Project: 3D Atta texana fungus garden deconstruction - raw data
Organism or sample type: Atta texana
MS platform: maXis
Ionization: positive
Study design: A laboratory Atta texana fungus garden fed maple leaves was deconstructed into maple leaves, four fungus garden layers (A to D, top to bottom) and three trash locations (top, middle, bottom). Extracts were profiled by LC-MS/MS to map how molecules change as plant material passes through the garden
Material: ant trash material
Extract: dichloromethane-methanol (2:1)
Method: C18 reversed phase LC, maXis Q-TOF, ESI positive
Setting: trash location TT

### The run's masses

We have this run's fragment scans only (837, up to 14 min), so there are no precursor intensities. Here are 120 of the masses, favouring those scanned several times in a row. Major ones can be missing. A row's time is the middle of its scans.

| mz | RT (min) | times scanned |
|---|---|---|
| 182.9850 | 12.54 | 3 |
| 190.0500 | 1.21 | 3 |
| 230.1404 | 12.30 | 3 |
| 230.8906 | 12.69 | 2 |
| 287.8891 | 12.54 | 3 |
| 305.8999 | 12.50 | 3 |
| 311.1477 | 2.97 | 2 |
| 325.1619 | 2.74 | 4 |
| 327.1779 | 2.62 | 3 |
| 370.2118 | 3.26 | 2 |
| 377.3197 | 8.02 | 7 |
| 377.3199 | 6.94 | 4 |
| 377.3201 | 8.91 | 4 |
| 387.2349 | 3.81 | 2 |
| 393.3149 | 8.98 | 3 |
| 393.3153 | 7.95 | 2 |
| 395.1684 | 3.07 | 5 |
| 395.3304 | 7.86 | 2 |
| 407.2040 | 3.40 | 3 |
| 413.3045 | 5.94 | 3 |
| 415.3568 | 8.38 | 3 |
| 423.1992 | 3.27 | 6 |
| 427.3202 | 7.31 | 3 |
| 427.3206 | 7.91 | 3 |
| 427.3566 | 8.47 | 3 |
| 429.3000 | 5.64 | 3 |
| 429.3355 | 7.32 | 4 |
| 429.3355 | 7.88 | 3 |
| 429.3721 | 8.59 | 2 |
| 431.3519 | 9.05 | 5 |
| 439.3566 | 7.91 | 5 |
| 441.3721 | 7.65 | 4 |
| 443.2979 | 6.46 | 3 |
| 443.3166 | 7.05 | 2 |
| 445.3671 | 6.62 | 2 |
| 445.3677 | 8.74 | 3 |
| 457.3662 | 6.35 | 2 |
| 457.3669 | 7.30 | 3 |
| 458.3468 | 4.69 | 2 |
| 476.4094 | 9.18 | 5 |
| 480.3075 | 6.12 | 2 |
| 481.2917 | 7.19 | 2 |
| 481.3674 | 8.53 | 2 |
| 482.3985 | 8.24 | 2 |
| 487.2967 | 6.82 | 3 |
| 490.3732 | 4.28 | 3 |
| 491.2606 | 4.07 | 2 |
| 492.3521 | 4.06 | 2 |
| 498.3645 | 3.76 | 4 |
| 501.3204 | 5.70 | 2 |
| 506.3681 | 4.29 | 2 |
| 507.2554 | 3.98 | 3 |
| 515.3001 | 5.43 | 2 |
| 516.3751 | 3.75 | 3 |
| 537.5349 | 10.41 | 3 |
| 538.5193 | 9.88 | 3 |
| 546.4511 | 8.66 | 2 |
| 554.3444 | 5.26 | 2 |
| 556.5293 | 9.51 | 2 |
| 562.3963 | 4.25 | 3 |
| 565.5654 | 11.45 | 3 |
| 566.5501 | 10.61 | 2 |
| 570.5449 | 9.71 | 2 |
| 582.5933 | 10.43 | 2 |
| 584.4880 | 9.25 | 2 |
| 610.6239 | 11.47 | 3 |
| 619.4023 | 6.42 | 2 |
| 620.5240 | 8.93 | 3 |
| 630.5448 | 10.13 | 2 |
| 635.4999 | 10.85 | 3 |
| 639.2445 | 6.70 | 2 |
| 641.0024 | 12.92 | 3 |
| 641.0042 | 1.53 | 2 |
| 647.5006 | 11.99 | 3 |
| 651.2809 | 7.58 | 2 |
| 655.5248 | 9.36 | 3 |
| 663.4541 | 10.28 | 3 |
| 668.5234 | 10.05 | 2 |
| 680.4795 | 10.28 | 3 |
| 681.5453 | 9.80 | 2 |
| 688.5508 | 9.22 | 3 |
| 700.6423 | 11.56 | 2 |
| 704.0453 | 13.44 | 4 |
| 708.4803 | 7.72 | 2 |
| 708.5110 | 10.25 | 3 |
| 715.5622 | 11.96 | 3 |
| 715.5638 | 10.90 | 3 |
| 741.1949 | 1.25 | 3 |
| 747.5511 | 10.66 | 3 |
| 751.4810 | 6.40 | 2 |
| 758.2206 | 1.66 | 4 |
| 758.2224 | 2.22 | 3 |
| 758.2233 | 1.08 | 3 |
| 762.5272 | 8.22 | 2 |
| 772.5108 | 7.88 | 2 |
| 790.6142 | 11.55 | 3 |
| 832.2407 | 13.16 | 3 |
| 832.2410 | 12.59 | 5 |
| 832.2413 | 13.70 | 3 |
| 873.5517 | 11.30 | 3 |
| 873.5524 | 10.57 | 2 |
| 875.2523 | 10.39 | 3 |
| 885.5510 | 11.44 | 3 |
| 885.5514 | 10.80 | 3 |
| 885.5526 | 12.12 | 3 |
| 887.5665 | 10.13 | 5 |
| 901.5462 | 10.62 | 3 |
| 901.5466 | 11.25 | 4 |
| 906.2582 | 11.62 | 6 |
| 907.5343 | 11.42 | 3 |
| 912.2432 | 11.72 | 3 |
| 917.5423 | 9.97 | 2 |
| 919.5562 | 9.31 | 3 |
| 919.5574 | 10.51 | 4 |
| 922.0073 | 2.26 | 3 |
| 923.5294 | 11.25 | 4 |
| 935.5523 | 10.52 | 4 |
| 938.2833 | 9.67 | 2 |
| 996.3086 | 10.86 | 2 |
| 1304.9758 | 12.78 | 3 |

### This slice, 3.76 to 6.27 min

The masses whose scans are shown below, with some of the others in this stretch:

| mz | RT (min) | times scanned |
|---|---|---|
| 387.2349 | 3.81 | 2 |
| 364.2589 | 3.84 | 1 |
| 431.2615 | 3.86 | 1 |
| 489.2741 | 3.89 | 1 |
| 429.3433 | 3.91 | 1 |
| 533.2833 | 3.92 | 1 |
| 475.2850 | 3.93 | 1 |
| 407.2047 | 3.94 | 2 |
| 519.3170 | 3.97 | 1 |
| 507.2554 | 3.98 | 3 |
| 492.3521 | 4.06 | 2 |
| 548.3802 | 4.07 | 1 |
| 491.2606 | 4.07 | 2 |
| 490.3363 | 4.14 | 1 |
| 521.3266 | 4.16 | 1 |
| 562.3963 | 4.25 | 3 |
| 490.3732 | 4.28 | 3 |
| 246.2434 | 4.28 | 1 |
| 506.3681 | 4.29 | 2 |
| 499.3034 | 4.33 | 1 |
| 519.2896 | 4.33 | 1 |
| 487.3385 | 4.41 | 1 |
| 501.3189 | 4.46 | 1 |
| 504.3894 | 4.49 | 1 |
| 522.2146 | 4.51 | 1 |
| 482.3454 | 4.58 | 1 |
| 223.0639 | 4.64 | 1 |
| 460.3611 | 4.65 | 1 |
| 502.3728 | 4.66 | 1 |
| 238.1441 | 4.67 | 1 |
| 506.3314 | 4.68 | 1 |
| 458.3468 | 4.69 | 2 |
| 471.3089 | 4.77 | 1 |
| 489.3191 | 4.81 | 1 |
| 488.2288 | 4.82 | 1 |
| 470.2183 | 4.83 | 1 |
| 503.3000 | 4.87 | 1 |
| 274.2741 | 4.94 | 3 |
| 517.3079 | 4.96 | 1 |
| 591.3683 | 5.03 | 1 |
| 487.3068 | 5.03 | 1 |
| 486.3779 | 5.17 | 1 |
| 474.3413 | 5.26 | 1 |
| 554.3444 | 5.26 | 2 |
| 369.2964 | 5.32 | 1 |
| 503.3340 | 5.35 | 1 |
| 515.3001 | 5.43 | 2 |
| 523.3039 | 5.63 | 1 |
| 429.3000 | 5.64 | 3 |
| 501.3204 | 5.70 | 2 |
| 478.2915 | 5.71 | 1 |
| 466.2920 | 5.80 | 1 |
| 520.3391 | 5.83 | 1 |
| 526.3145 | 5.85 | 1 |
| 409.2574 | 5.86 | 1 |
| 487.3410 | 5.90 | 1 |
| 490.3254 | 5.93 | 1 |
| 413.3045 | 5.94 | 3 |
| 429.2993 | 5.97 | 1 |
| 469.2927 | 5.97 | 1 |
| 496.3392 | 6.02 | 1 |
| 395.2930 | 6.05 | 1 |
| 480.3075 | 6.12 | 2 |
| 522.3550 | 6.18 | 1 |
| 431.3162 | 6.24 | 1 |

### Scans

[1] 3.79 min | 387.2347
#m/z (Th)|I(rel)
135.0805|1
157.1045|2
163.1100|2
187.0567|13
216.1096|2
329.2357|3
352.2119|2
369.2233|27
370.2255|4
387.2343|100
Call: Tentative composition C18H36NaO7+.
Peak assignments:
135.0805 = C9H11O+
163.1100 = C9H16NaO+
187.0567 = C6H12NaO5+
369.2233 = C18H34NaO6+ (H2O lost)
387.2343 = C18H36NaO7+ precursor
Possible structures for C18H36O7 [M+Na]+ (probability):
0.20 [(2R,3R,4R,5S)-2,3,4,5,6-pentahydroxyhexyl] dodecanoate, CCCCCCCCCCCC(=O)OCC(O)C(O)C(O)C(O)CO
0.80 something else

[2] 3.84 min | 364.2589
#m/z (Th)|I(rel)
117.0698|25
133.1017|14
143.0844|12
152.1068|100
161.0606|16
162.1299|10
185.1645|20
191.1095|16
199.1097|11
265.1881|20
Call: Tentative composition C20H34N3O3+.
Peak assignments:
117.0698 = C9H9+
133.1017 = C10H13+
152.1068 = C9H14NO+
185.1645 = C10H21N2O+
199.1097 = C12H13N3+•

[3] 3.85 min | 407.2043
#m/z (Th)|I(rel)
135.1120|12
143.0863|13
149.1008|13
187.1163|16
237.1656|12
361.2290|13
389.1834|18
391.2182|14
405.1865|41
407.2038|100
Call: Tentative composition C20H32NaO7+. A better scan would help confirm this.

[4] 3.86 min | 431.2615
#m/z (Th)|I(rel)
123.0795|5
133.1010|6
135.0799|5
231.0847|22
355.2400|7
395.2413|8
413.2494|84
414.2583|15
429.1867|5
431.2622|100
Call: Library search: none. Ranked ion formulas (unconfirmed): C20H40NaO8+, score 0.45. Low-mass fragments fit 133.1010 C10H13+.

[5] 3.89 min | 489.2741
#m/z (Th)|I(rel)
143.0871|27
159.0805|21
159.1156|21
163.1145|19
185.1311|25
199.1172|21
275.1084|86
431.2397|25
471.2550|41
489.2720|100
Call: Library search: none. No formula scored well.

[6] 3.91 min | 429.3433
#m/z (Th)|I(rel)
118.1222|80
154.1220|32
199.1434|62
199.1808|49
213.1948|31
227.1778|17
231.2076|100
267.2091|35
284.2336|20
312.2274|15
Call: C22H45N4O4+; most likely C22H44N4O4 as [M+H]+. No structure assigned.
Peak assignments:
118.1222 = C6H16NO+
154.1220 = C9H16NO+
199.1434 = C10H19N2O2+
199.1808 = C11H23N2O+
213.1948 = C12H25N2O+
231.2076 = C12H27N2O2+
267.2091 = C20H27+
284.2336 = C15H30N3O2+
312.2274 = C16H30N3O3+

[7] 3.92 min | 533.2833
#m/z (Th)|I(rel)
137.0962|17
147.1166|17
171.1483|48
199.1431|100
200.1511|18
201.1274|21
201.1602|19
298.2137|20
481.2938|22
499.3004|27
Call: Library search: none. No formula scored well. Low-mass fragments fit 147.1166 C11H15+, 137.0962 C9H13O+.

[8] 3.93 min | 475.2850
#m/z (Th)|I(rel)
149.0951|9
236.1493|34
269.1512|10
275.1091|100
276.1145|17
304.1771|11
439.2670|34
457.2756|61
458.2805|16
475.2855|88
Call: Tentative composition C28H43O4S+. A better scan would help confirm this.
Peak assignments:
149.0951 = C10H13O+
275.1091 = C16H19O2S+
439.2670 = C28H39O2S+ (2 H2O lost)
457.2756 = C28H41O3S+ (H2O lost)
475.2855 = C28H43O4S+ precursor
Possible structures for C28H42O4S [M+H]+ (probability):
0.33 Lunacalcipol, C=C1C(=CC=C2CCCC3(C)C(C(C)CC=CS(=O)(=O)C(C)(C)C)=CCC23)CC(O)CC1O
0.67 something else

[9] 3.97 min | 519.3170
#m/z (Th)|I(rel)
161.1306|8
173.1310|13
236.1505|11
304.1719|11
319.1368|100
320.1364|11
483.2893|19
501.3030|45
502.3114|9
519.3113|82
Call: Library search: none. No formula scored well.

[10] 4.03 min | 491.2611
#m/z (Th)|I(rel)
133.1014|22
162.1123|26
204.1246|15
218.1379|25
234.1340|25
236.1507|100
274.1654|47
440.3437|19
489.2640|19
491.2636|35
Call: Tentative composition C27H39O8+. A better scan would help confirm this. Much of the strong signal is not assigned to this ion.

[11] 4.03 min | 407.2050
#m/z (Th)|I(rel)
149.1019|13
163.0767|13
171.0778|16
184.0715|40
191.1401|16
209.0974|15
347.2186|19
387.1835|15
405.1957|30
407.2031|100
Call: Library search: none. No formula scored well.

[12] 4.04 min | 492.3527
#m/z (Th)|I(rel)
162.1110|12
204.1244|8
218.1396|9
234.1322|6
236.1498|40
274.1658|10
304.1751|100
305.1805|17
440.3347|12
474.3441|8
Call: C25H50NO8+; most likely C25H49NO8 as [M+H]+. No structure assigned.
Peak assignments:
218.1396 = C10H20NO4+
234.1322 = C10H20NO5+
236.1498 = C10H22NO5+
274.1658 = C13H24NO5+
304.1751 = C14H26NO6+
474.3441 = C25H48NO7+ (H2O lost)

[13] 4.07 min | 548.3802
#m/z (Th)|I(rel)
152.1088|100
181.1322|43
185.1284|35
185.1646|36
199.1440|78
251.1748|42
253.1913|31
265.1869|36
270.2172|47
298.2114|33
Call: Tentative composition C29H50N5O5+.
Peak assignments:
181.1322 = C8H15N5+•
185.1284 = C9H17N2O2+
185.1646 = C10H21N2O+
199.1440 = C10H19N2O2+
251.1748 = C14H23N2O2+
253.1913 = C14H25N2O2+
265.1869 = C10H25N4O4+
270.2172 = C14H28N3O2+
298.2114 = C15H28N3O3+

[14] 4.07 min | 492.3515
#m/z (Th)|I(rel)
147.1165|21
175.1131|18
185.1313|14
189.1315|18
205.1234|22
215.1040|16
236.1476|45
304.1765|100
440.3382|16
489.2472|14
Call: Tentative composition C25H50NO8+. A better scan would help confirm this.

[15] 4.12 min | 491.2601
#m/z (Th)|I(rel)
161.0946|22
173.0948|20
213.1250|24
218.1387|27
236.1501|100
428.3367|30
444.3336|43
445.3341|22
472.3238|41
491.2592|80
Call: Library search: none. No formula scored well.

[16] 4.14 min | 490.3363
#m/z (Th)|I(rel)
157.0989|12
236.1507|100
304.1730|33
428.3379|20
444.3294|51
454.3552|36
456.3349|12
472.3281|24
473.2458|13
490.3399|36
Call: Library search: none. No formula scored well. Neutral losses: CH2O2 to 444.3294.

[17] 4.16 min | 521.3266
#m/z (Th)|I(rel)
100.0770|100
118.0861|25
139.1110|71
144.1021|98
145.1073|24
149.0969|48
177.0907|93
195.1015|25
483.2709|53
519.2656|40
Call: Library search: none. No formula scored well. Low-mass fragments fit 144.1021 C7H14NO2+, 118.0861 C5H12NO2+.

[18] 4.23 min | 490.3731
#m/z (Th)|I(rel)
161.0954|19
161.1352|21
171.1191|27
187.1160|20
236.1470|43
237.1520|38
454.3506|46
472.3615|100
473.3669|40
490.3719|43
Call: Tentative composition C26H52NO7+.

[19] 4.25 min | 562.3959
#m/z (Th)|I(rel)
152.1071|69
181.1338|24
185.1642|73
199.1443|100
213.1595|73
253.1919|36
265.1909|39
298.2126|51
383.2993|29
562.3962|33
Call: C30H52N5O5+; most likely C30H51N5O5 as [M+H]+. No structure assigned. Class: Carboxylic acids and derivatives.
Peak assignments:
152.1071 = C9H14NO+
181.1338 = C10H17N2O+
185.1642 = C10H21N2O+
199.1443 = C10H19N2O2+
213.1595 = C11H21N2O2+
253.1919 = C14H25N2O2+
265.1909 = C15H25N2O2+
298.2126 = C15H28N3O3+
562.3962 = C30H52N5O5+ precursor

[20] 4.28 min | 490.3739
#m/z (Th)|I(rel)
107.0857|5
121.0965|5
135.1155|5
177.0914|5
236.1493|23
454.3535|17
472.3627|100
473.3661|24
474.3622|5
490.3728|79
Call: Tentative composition C26H52NO7+.
Peak assignments:
107.0857 = C8H11+
177.0914 = C11H13O2+
236.1493 = C10H22NO5+
454.3535 = C26H48NO5+ (2 H2O lost)
472.3627 = C26H50NO6+ (H2O lost)
490.3728 = C26H52NO7+ precursor

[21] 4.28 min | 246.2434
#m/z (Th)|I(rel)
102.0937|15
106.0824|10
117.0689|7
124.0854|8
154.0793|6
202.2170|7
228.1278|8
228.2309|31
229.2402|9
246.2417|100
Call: The ion is C14H32NO2+. A better scan would help confirm this.

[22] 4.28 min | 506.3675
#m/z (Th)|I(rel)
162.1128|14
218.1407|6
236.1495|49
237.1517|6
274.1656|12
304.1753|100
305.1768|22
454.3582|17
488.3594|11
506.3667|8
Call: Tentative composition C26H52NO8+.
Peak assignments:
162.1128 = C7H16NO3+
236.1495 = C10H22NO5+
274.1656 = C13H24NO5+
304.1753 = C14H26NO6+
488.3594 = C26H50NO7+ (H2O lost)
506.3667 = C26H52NO8+ precursor

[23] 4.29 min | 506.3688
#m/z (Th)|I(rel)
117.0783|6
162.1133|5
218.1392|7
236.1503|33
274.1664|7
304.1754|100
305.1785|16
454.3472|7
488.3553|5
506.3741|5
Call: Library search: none. No formula scored well.

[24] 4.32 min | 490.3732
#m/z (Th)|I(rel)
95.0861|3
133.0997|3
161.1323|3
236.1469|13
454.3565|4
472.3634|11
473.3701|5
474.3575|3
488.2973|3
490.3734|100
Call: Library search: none. No formula scored well. Neutral losses: H2O to 472.3634. Low-mass fragments fit 161.1323 C12H17+, 95.0861 C7H11+.

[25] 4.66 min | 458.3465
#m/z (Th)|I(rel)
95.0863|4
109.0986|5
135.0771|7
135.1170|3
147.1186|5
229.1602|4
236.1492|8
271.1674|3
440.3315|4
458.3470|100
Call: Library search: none. No formula scored well. Low-mass fragments fit 135.1170 C10H15+, 95.0863 C7H11+.

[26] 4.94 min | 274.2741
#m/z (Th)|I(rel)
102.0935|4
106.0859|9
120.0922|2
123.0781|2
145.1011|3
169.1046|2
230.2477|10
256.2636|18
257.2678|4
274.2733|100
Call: The ion is C16H36NO2+.
Peak assignments:
106.0859 = C4H12NO2+
230.2477 = C14H32NO+ (C2H4O lost)
256.2636 = C16H34NO+ (H2O lost)
274.2733 = C16H36NO2+ precursor
Possible structures (probability):
0.25 Palmitic acid, CCCCCCCCCCCCCCCC(=O)O as [M+NH4]+
0.12 Lauryldiethanolamine, CCCCCCCCCCCCN(CCO)CCO as [M+H]+
0.63 something else

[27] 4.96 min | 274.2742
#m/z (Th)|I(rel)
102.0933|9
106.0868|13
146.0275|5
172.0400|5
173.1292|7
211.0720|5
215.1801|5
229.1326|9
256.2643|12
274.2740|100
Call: The ion is C16H36NO2+.

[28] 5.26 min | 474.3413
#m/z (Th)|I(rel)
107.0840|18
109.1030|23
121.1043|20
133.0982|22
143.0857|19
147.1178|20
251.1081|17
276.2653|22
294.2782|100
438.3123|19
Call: Tentative composition C25H48NO7+.

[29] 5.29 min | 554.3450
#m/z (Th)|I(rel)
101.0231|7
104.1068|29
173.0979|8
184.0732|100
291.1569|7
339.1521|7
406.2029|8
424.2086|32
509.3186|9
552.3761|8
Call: Tentative composition C26H53NO9P+. Class: Glycerophospholipids.
Peak assignments:
101.0231 = C4H5O3+
104.1068 = C5H14NO+
184.0732 = C5H15NO4P+
424.2086 = C18H35NO8P+

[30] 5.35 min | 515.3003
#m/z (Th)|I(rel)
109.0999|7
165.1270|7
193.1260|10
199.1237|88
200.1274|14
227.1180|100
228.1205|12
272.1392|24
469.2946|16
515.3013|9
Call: The ion is C30H43O7+. A better scan would help confirm this. Much of the strong signal is not assigned to this ion.

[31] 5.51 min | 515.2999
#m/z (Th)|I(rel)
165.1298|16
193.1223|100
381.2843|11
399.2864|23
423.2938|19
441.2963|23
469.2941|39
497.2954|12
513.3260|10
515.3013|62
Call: The ion is C30H43O7+.
Peak assignments:
193.1223 = C12H17O2+
469.2941 = C29H41O5+ (CH2O2 lost)
515.3013 = C30H43O7+ precursor

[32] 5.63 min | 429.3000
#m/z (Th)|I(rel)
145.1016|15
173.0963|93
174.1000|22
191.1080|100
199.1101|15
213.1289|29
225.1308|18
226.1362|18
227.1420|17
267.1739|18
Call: Tentative composition C27H41O4+. A better scan would help confirm this.

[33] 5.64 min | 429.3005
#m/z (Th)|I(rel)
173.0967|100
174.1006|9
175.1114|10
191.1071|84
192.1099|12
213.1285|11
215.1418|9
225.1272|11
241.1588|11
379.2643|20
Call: C27H41O4+; most likely C27H40O4 as [M+H]+. No structure assigned. Class: Steroids and steroid derivatives.
Peak assignments:
173.0967 = C12H13O+
175.1114 = C12H15O+
191.1071 = C12H15O2+
215.1418 = C15H19O+
225.1272 = C16H17O+
241.1588 = C17H21O+
379.2643 = C26H35O2+

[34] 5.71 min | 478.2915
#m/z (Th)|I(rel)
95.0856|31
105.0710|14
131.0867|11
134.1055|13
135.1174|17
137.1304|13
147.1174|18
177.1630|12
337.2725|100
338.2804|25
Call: The ion is C23H45NO7P+.
Peak assignments:
95.0856 = C7H11+
135.1174 = C10H15+
147.1174 = C11H15+
177.1630 = C13H21+
337.2725 = C21H37O3+
338.2804 = C17H41NO3P+

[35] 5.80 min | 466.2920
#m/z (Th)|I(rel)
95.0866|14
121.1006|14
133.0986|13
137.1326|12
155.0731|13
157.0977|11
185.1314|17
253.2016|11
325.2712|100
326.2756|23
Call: [M+H]+ of LPE 17:1, C22H44NO7P (rule-based lipid annotation).
Peak assignments:
121.1006 = C9H13+
137.1326 = C10H17+
155.0731 = C11H9N+•
185.1314 = C14H17+

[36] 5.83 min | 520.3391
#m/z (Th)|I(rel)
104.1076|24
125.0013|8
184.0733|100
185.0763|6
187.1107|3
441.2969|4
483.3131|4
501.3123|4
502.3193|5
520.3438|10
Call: Lipid: LPC 18:2 (C26H50NO7P, [M+H]+).
Peak assignments:
104.1076 = C5H14NO+
184.0733 = C5H15NO4P+
520.3438 = C26H51NO7P+ precursor

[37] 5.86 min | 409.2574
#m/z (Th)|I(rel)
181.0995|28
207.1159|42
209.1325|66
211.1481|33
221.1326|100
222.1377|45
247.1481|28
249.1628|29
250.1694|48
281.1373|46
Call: Tentative composition C23H37O6+.

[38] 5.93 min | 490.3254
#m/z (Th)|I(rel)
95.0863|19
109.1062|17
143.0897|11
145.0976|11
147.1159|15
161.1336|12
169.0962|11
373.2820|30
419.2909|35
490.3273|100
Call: Tentative composition C25H45N3NaO5+. Another ion of the same compound would help confirm this.
Peak assignments:
95.0863 = C7H11+
145.0976 = C6H13N2O2+
147.1159 = C11H15+
169.0962 = C8H13N2O2+
373.2820 = C21H38N2NaO2+
419.2909 = C24H39N2O4+
490.3273 = C25H45N3NaO5+ precursor

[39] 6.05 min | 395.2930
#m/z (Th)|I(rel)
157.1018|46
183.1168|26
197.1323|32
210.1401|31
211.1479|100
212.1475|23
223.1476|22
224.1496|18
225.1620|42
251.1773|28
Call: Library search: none. No formula scored well. Low-mass fragments fit 157.1018 C12H13+.

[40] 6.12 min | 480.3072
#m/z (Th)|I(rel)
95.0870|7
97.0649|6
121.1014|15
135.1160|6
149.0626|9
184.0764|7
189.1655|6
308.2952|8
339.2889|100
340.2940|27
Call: The ion is C23H47NO7P+.
Peak assignments:
97.0649 = C6H9O+
121.1014 = C9H13+
135.1160 = C10H15+
184.0764 = C12H10NO+
308.2952 = C20H38NO+
339.2889 = C21H39O3+

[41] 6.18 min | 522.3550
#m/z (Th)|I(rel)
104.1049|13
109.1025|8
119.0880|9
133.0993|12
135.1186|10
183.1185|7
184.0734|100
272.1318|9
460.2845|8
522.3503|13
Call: The ion is C26H53NO7P+. Class: Glycerophospholipids.
Peak assignments:
184.0734 = C5H15NO4P+
522.3503 = C26H53NO7P+ precursor

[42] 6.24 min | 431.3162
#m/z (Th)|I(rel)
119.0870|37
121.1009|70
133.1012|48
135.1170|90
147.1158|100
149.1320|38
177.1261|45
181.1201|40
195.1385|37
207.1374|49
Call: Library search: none. No formula scored well. Low-mass fragments fit 149.1320 C11H17+, 135.1170 C10H15+, 133.1012 C10H13+, 121.1009 C9H13+.

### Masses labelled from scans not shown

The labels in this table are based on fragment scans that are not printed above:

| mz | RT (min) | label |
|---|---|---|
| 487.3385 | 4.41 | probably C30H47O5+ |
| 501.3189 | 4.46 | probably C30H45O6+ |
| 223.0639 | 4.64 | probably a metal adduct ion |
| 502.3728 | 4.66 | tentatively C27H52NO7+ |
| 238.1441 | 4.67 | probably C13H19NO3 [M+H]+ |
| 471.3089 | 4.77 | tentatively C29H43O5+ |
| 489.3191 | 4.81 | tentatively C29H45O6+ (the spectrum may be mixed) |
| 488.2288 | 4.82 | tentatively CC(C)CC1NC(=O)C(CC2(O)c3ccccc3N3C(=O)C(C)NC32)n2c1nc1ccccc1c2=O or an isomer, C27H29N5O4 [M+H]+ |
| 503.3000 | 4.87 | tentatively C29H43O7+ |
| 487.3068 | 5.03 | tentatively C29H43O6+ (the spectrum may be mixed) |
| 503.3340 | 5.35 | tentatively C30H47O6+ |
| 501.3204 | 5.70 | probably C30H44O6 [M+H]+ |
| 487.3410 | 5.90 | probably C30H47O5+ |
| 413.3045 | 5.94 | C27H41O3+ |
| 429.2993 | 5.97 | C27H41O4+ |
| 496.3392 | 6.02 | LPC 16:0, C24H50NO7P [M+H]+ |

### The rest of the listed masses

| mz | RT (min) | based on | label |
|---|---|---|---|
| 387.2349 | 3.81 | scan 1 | tentatively C18H36NaO7+ |
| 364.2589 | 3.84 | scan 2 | tentatively C20H34N3O3+ |
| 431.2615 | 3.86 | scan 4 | unlabelled |
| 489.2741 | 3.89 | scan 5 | unlabelled |
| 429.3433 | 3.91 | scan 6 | probably C22H44N4O4 [M+H]+ |
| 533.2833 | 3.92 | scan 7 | unlabelled |
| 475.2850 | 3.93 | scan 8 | tentatively C28H43O4S+ |
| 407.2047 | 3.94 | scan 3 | tentatively C20H32NaO7+ |
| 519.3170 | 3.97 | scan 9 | unlabelled |
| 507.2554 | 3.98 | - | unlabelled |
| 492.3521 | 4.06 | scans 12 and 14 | probably C25H49NO8 [M+H]+ |
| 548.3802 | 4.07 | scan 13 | tentatively C29H50N5O5+ |
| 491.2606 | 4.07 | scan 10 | tentatively C27H39O8+ (the spectrum may be mixed) |
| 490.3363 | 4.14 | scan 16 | unlabelled |
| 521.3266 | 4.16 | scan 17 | unlabelled |
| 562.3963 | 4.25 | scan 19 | probably C30H51N5O5 [M+H]+ |
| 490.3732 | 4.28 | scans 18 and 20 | tentatively C26H52NO7+ |
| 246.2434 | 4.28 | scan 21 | probably C14H32NO2+ |
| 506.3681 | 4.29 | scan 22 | tentatively C26H52NO8+ |
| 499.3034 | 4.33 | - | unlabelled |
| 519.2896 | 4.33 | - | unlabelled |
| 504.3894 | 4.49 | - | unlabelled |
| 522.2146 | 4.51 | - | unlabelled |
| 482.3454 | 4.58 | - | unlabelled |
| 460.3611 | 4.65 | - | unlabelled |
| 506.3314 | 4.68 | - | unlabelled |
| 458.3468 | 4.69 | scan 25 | unlabelled |
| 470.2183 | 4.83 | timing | probably [M+H-H2O]+ of the molecule that gives 488.2288 (C27H29N5O4) |
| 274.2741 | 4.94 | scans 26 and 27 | C16H36NO2+ |
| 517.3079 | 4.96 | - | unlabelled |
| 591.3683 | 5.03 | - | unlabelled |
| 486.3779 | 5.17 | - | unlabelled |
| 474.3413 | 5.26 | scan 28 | tentatively C25H48NO7+ |
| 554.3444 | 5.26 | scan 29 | tentatively C26H53NO9P+ |
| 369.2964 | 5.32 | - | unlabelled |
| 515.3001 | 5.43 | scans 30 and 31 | probably C30H43O7+ (the spectrum may be mixed) |
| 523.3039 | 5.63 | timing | probably [M+Na]+ of the molecule that gives 501.3204 (C30H44O6) |
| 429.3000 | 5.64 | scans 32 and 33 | probably C27H40O4 [M+H]+ |
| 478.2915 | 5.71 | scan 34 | C23H45NO7P+ |
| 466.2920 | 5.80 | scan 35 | LPE 17:1, C22H44NO7P [M+H]+ |
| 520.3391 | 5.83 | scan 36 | LPC 18:2, C26H50NO7P [M+H]+ |
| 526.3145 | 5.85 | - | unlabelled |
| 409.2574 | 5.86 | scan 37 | tentatively C23H37O6+ |
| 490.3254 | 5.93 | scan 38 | tentatively C25H45N3NaO5+ |
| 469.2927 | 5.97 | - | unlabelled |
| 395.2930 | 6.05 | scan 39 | unlabelled |
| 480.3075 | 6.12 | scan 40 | C23H47NO7P+ |
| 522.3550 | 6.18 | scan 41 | C26H53NO7P+ |
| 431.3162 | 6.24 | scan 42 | unlabelled |

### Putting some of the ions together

- At 4.82 min, 2 masses probably come from one molecule, tentatively CC(C)CC1NC(=O)C(CC2(O)c3ccccc3N3C(=O)C(C)NC32)n2c1nc1ccccc1c2=O or an isomer (C27H29N5O4): 488.2288 [M+H]+ and 470.2183 [M+H-H2O]+.
- At 5.70 min, 2 masses probably come from one molecule, C30H44O6: 501.3204 [M+H]+ and 523.3039 [M+Na]+.